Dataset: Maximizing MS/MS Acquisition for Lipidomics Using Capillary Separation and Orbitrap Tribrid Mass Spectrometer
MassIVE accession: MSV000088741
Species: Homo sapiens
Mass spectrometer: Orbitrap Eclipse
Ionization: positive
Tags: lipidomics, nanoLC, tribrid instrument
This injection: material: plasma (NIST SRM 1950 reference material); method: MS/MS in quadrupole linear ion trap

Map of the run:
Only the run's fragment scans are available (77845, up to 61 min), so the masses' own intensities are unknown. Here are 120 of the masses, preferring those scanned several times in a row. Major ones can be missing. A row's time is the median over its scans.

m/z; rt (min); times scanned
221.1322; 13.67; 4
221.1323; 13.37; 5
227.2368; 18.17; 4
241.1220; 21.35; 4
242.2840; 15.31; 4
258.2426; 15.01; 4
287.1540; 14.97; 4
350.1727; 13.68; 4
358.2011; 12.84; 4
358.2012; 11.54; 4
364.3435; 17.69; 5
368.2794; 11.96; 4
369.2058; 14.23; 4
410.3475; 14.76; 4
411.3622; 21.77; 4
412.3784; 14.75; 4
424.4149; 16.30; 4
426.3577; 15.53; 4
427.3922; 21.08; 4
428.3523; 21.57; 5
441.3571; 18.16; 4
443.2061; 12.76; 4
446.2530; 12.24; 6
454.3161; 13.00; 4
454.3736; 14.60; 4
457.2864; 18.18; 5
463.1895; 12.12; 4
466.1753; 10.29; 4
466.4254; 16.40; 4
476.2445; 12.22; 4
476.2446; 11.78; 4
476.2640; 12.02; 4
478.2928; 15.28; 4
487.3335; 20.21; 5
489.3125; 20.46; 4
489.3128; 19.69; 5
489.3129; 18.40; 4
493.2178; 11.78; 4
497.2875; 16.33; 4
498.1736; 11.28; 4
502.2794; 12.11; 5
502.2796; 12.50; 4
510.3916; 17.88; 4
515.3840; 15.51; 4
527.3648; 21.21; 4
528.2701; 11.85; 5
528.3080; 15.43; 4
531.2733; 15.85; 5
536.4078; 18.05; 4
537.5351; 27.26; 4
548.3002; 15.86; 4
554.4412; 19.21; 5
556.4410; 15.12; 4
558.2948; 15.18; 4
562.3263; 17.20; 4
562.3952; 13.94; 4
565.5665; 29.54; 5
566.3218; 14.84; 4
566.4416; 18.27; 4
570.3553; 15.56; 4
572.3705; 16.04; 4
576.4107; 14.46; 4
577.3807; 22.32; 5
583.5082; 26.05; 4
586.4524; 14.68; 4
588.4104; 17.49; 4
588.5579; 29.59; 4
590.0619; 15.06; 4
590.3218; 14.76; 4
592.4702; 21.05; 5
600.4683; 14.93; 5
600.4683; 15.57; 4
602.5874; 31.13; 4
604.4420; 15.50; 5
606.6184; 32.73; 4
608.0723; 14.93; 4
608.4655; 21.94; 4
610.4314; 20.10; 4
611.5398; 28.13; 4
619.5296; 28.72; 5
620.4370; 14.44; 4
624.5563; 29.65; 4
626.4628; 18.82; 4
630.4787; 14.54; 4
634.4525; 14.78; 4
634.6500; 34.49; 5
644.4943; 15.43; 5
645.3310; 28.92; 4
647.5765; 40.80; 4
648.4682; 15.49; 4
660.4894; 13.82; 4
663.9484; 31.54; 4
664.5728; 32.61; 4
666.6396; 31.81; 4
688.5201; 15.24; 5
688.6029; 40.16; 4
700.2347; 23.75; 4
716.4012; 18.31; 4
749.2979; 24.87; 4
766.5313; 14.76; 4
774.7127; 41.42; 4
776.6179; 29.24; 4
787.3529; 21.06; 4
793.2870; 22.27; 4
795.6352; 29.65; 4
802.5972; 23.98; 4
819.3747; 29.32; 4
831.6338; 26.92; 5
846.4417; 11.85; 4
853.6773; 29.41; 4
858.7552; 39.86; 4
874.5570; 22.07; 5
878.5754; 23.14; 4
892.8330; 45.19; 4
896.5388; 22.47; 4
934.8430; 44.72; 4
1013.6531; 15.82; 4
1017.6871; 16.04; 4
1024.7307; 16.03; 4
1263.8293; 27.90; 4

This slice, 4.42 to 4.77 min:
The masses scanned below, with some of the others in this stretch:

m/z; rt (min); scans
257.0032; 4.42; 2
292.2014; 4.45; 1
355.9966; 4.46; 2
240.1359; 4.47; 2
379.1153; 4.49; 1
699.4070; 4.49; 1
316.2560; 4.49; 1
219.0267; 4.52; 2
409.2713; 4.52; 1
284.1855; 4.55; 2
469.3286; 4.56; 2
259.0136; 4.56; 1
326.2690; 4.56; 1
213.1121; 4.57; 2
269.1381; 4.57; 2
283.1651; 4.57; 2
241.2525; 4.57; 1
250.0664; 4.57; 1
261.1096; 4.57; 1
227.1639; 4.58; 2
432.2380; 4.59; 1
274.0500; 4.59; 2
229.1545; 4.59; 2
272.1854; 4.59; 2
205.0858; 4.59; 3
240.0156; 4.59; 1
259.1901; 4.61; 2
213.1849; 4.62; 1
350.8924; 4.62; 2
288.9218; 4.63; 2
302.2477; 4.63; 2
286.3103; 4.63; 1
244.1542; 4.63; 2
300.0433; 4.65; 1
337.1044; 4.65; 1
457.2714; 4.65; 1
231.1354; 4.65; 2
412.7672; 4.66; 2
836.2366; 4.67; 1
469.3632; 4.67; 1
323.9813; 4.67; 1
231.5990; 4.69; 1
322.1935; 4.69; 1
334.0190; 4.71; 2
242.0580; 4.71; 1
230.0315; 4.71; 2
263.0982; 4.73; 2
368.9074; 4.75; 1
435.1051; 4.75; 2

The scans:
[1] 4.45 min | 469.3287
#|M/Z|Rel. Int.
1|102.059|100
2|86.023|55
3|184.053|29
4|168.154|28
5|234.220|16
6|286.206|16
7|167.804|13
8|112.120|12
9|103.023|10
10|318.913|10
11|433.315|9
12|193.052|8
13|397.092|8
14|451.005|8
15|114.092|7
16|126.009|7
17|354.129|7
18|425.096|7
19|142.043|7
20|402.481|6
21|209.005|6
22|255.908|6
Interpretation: Ion formula probably C28H46NaO4+. This ion alone may not settle the call.

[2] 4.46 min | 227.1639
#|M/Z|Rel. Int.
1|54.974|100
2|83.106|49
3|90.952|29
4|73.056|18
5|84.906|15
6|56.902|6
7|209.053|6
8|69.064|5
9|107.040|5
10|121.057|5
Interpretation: Composition C13H23O3+; not identified further. This scan alone may not settle the call. Some main peaks are unassigned, so the spectrum may be mixed.

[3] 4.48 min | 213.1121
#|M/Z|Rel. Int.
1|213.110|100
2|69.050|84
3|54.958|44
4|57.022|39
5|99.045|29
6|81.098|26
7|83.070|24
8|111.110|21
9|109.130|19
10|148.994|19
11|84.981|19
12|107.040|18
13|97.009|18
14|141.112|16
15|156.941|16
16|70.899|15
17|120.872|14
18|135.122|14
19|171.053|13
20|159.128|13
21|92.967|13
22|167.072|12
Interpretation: Not annotated.

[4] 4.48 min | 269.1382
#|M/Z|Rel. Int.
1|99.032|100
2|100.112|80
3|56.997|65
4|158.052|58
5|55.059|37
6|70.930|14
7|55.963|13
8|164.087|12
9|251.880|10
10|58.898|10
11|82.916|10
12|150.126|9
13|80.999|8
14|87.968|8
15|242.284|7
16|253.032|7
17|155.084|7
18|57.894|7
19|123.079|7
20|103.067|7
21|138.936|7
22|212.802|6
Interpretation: Unassigned.

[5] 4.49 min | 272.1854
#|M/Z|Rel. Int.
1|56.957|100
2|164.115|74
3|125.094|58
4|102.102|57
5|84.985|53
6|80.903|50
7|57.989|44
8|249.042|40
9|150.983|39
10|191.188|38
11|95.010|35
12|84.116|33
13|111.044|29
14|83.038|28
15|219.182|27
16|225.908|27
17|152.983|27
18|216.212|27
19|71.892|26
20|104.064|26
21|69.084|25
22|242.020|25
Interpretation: No confident match or formula.

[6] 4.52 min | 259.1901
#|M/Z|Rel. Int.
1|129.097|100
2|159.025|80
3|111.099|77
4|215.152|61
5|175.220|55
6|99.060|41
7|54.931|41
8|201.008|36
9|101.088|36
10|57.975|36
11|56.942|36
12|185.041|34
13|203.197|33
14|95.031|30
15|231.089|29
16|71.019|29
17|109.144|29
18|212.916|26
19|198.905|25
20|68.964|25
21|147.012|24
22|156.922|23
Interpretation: No annotation.

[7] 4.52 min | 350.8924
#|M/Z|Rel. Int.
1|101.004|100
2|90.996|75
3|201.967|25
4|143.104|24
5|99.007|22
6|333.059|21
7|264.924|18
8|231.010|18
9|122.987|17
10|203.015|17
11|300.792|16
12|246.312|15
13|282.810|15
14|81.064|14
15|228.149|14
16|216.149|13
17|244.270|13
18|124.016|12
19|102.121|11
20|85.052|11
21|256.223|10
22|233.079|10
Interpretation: No annotation.

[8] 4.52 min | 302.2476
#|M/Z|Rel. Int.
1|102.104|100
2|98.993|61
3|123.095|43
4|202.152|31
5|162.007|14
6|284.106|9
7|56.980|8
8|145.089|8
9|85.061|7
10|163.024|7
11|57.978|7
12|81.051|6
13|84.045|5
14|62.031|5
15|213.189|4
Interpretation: Ion formula probably C20H32NO+.

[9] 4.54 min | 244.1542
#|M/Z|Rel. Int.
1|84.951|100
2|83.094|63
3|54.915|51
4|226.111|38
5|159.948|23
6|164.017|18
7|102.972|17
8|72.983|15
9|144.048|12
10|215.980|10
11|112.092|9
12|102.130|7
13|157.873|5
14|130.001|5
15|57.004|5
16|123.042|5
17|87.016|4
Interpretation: Ion formula probably C12H22NO4+. Some main peaks are unassigned, so the spectrum may be mixed.

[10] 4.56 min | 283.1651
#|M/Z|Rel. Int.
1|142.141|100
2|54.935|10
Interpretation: Ion formula probably C14H23N2O4+. This scan alone may not settle the call. Some main peaks are unassigned, so the spectrum may be mixed.

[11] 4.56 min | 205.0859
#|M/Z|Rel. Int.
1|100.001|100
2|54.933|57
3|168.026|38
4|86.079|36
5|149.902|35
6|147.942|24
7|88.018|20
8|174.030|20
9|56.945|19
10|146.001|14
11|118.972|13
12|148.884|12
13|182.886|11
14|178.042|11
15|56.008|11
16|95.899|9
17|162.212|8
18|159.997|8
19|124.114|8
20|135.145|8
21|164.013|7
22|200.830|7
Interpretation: Ion formula probably C12H13O3+. Some main peaks are unassigned, so the spectrum may be mixed.

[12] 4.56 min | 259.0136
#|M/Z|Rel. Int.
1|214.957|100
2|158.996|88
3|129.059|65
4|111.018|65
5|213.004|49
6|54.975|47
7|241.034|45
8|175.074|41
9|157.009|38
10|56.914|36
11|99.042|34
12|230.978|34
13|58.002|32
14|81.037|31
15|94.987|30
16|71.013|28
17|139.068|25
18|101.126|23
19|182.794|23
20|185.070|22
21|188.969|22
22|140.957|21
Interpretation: No annotation.

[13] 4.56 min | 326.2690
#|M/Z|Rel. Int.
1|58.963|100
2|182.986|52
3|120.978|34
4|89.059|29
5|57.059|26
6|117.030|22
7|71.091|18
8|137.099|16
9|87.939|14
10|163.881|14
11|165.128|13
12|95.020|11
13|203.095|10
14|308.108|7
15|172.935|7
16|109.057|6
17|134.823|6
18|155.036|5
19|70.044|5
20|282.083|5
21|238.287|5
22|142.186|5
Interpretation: Ion formula probably C19H36NO3+. Some main peaks are unassigned, so the spectrum may be mixed.

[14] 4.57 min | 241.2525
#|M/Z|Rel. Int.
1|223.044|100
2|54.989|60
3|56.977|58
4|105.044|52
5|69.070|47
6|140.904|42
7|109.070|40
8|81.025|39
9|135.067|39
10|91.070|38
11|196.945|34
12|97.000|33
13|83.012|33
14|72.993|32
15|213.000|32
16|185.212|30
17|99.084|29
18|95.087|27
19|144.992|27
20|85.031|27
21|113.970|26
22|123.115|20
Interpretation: Unassigned.

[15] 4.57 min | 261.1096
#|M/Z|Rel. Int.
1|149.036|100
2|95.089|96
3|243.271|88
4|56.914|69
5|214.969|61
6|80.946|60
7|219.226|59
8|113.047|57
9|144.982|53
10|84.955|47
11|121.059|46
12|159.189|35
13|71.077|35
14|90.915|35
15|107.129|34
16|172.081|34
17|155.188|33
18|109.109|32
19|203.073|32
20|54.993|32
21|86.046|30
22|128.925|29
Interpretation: Ion formula probably C13H18NaO4+. Some main peaks are unassigned, so the spectrum may be mixed.

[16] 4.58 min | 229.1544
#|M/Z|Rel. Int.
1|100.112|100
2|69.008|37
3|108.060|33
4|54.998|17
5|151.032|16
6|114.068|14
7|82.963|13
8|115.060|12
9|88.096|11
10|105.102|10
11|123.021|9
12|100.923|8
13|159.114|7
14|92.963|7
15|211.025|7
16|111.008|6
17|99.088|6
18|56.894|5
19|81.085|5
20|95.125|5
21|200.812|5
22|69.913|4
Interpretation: Ion formula probably C11H21N2O3+.
Fragment ions:
  111.008: C5H3O3+
  105.102: C4H13N2O+ (C7H8O2 lost)
  100.112: C6H14N+ (C5H7NO3 lost)
  69.008: C2HN2O+ (C9H20O2 lost)

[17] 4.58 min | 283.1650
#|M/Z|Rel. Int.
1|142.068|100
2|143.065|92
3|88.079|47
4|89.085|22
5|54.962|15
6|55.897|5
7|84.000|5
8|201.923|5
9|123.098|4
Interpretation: Ion formula probably C14H23N2O4+. This scan alone may not settle the call. Some main peaks are unassigned, so the spectrum may be mixed.

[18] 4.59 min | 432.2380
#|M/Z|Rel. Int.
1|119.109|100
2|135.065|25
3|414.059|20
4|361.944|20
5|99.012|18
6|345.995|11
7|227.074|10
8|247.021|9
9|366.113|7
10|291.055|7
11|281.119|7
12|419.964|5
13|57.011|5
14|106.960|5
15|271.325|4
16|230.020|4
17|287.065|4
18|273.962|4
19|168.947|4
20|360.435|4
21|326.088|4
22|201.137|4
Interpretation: Ion formula probably C24H34NO6+. This ion alone may not settle the call. Some main peaks are unassigned, so the spectrum may be mixed.

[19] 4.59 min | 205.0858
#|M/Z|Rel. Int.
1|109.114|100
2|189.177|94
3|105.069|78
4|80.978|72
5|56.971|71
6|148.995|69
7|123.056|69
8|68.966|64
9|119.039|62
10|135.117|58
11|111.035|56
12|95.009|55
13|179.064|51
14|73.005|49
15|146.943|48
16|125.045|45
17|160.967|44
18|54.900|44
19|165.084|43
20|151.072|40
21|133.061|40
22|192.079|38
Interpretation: Ion formula probably C12H13O3+. Some main peaks are unassigned, so the spectrum may be mixed.

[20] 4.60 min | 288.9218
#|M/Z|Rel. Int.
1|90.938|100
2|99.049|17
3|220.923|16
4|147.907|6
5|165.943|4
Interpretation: Likely inorganic or metal-containing ion. This scan alone may not settle the call.

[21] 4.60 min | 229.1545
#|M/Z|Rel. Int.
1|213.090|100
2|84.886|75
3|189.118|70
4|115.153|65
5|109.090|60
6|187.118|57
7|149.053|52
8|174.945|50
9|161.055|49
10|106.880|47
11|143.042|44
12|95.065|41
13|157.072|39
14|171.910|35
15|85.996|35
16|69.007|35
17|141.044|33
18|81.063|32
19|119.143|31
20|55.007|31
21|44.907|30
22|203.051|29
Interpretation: Ion formula probably C11H21N2O3+. This scan alone may not settle the call. Some main peaks are unassigned, so the spectrum may be mixed.

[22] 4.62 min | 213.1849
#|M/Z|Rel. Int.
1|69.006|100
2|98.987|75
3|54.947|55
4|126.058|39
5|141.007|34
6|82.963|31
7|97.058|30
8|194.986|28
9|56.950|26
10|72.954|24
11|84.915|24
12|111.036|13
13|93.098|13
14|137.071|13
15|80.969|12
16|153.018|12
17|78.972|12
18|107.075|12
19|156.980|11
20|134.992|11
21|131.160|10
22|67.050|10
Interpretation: Ion formula probably C13H25O2+. Some main peaks are unassigned, so the spectrum may be mixed.

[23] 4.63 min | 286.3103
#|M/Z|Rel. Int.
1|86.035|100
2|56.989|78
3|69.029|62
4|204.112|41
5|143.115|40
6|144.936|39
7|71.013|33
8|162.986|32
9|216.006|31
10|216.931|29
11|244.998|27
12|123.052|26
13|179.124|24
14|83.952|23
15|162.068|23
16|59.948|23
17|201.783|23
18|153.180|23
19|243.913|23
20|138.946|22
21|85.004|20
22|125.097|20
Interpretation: Ion formula probably C18H40NO+. Some main peaks are unassigned, so the spectrum may be mixed.

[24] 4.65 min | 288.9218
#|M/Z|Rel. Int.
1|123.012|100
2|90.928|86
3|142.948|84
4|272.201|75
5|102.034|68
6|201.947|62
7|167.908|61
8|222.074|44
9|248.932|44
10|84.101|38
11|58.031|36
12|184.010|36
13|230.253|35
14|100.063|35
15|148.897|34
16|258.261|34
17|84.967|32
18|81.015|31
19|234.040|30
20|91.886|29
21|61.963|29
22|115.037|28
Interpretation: Likely inorganic or metal-containing ion. This scan alone may not settle the call.

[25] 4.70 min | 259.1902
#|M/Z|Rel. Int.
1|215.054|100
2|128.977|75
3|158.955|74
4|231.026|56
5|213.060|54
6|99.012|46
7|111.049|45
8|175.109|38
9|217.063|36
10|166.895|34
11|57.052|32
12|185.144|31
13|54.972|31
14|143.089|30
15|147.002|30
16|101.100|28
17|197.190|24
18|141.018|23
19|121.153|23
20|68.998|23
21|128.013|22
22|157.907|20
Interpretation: Unassigned.

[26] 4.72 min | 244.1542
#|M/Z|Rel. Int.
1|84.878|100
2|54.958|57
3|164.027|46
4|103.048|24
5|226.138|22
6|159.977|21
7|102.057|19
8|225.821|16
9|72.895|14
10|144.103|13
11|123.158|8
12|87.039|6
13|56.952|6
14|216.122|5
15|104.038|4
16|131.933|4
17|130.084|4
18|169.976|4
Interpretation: Ion formula probably C12H22NO4+. Some main peaks are unassigned, so the spectrum may be mixed.

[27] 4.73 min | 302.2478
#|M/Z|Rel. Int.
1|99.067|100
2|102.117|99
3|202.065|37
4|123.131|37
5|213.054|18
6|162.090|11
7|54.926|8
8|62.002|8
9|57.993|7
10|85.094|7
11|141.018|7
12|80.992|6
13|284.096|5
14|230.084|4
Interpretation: Ion formula probably C20H32NO+.

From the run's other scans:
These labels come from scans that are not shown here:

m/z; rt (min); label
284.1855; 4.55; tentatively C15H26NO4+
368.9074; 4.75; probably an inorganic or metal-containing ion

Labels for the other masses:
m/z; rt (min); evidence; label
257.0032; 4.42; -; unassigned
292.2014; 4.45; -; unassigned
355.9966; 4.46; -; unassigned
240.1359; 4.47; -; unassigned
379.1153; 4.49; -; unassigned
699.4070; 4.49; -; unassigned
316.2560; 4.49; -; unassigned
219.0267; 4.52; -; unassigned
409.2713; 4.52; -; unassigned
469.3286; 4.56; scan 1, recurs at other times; tentatively C28H46NaO4+ (perhaps background, or a peak's tail)
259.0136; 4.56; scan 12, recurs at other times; unassigned (perhaps background, or a peak's tail)
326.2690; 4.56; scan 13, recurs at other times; tentatively C19H36NO3+ (the spectrum may be mixed) (perhaps background, or a peak's tail)
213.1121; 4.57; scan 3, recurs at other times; unassigned (perhaps background, or a peak's tail)
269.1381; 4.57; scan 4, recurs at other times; unassigned (perhaps background, or a peak's tail)
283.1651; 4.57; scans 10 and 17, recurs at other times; tentatively C14H23N2O4+ (the spectrum may be mixed) (perhaps background, or a peak's tail)
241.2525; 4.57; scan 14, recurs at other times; unassigned (perhaps background, or a peak's tail)
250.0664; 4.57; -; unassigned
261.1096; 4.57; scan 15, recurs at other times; tentatively C13H18NaO4+ (the spectrum may be mixed) (perhaps background, or a peak's tail)
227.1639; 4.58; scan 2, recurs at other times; probably C13H23O3+ (the spectrum may be mixed) (perhaps background, or a peak's tail)
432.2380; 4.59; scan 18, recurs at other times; tentatively C24H34NO6+ (the spectrum may be mixed) (perhaps background, or a peak's tail)
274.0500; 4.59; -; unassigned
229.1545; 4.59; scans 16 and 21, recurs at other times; tentatively C11H21N2O3+ (perhaps background, or a peak's tail)
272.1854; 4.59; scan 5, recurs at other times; unassigned (perhaps background, or a peak's tail)
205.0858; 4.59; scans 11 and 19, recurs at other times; tentatively C12H13O3+ (the spectrum may be mixed) (perhaps background, or a peak's tail)
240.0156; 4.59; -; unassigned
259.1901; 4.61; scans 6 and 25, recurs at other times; unassigned (perhaps background, or a peak's tail)
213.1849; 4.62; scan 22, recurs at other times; tentatively C13H25O2+ (the spectrum may be mixed) (perhaps background, or a peak's tail)
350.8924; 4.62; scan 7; unassigned
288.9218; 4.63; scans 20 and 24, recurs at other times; probably an inorganic or metal-containing ion (perhaps background, or a peak's tail)
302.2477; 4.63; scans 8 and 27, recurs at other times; tentatively C20H32NO+ (perhaps background, or a peak's tail)
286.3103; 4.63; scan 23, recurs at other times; tentatively C18H40NO+ (the spectrum may be mixed) (perhaps background, or a peak's tail)
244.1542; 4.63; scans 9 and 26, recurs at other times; tentatively C12H22NO4+ (the spectrum may be mixed) (perhaps background, or a peak's tail)
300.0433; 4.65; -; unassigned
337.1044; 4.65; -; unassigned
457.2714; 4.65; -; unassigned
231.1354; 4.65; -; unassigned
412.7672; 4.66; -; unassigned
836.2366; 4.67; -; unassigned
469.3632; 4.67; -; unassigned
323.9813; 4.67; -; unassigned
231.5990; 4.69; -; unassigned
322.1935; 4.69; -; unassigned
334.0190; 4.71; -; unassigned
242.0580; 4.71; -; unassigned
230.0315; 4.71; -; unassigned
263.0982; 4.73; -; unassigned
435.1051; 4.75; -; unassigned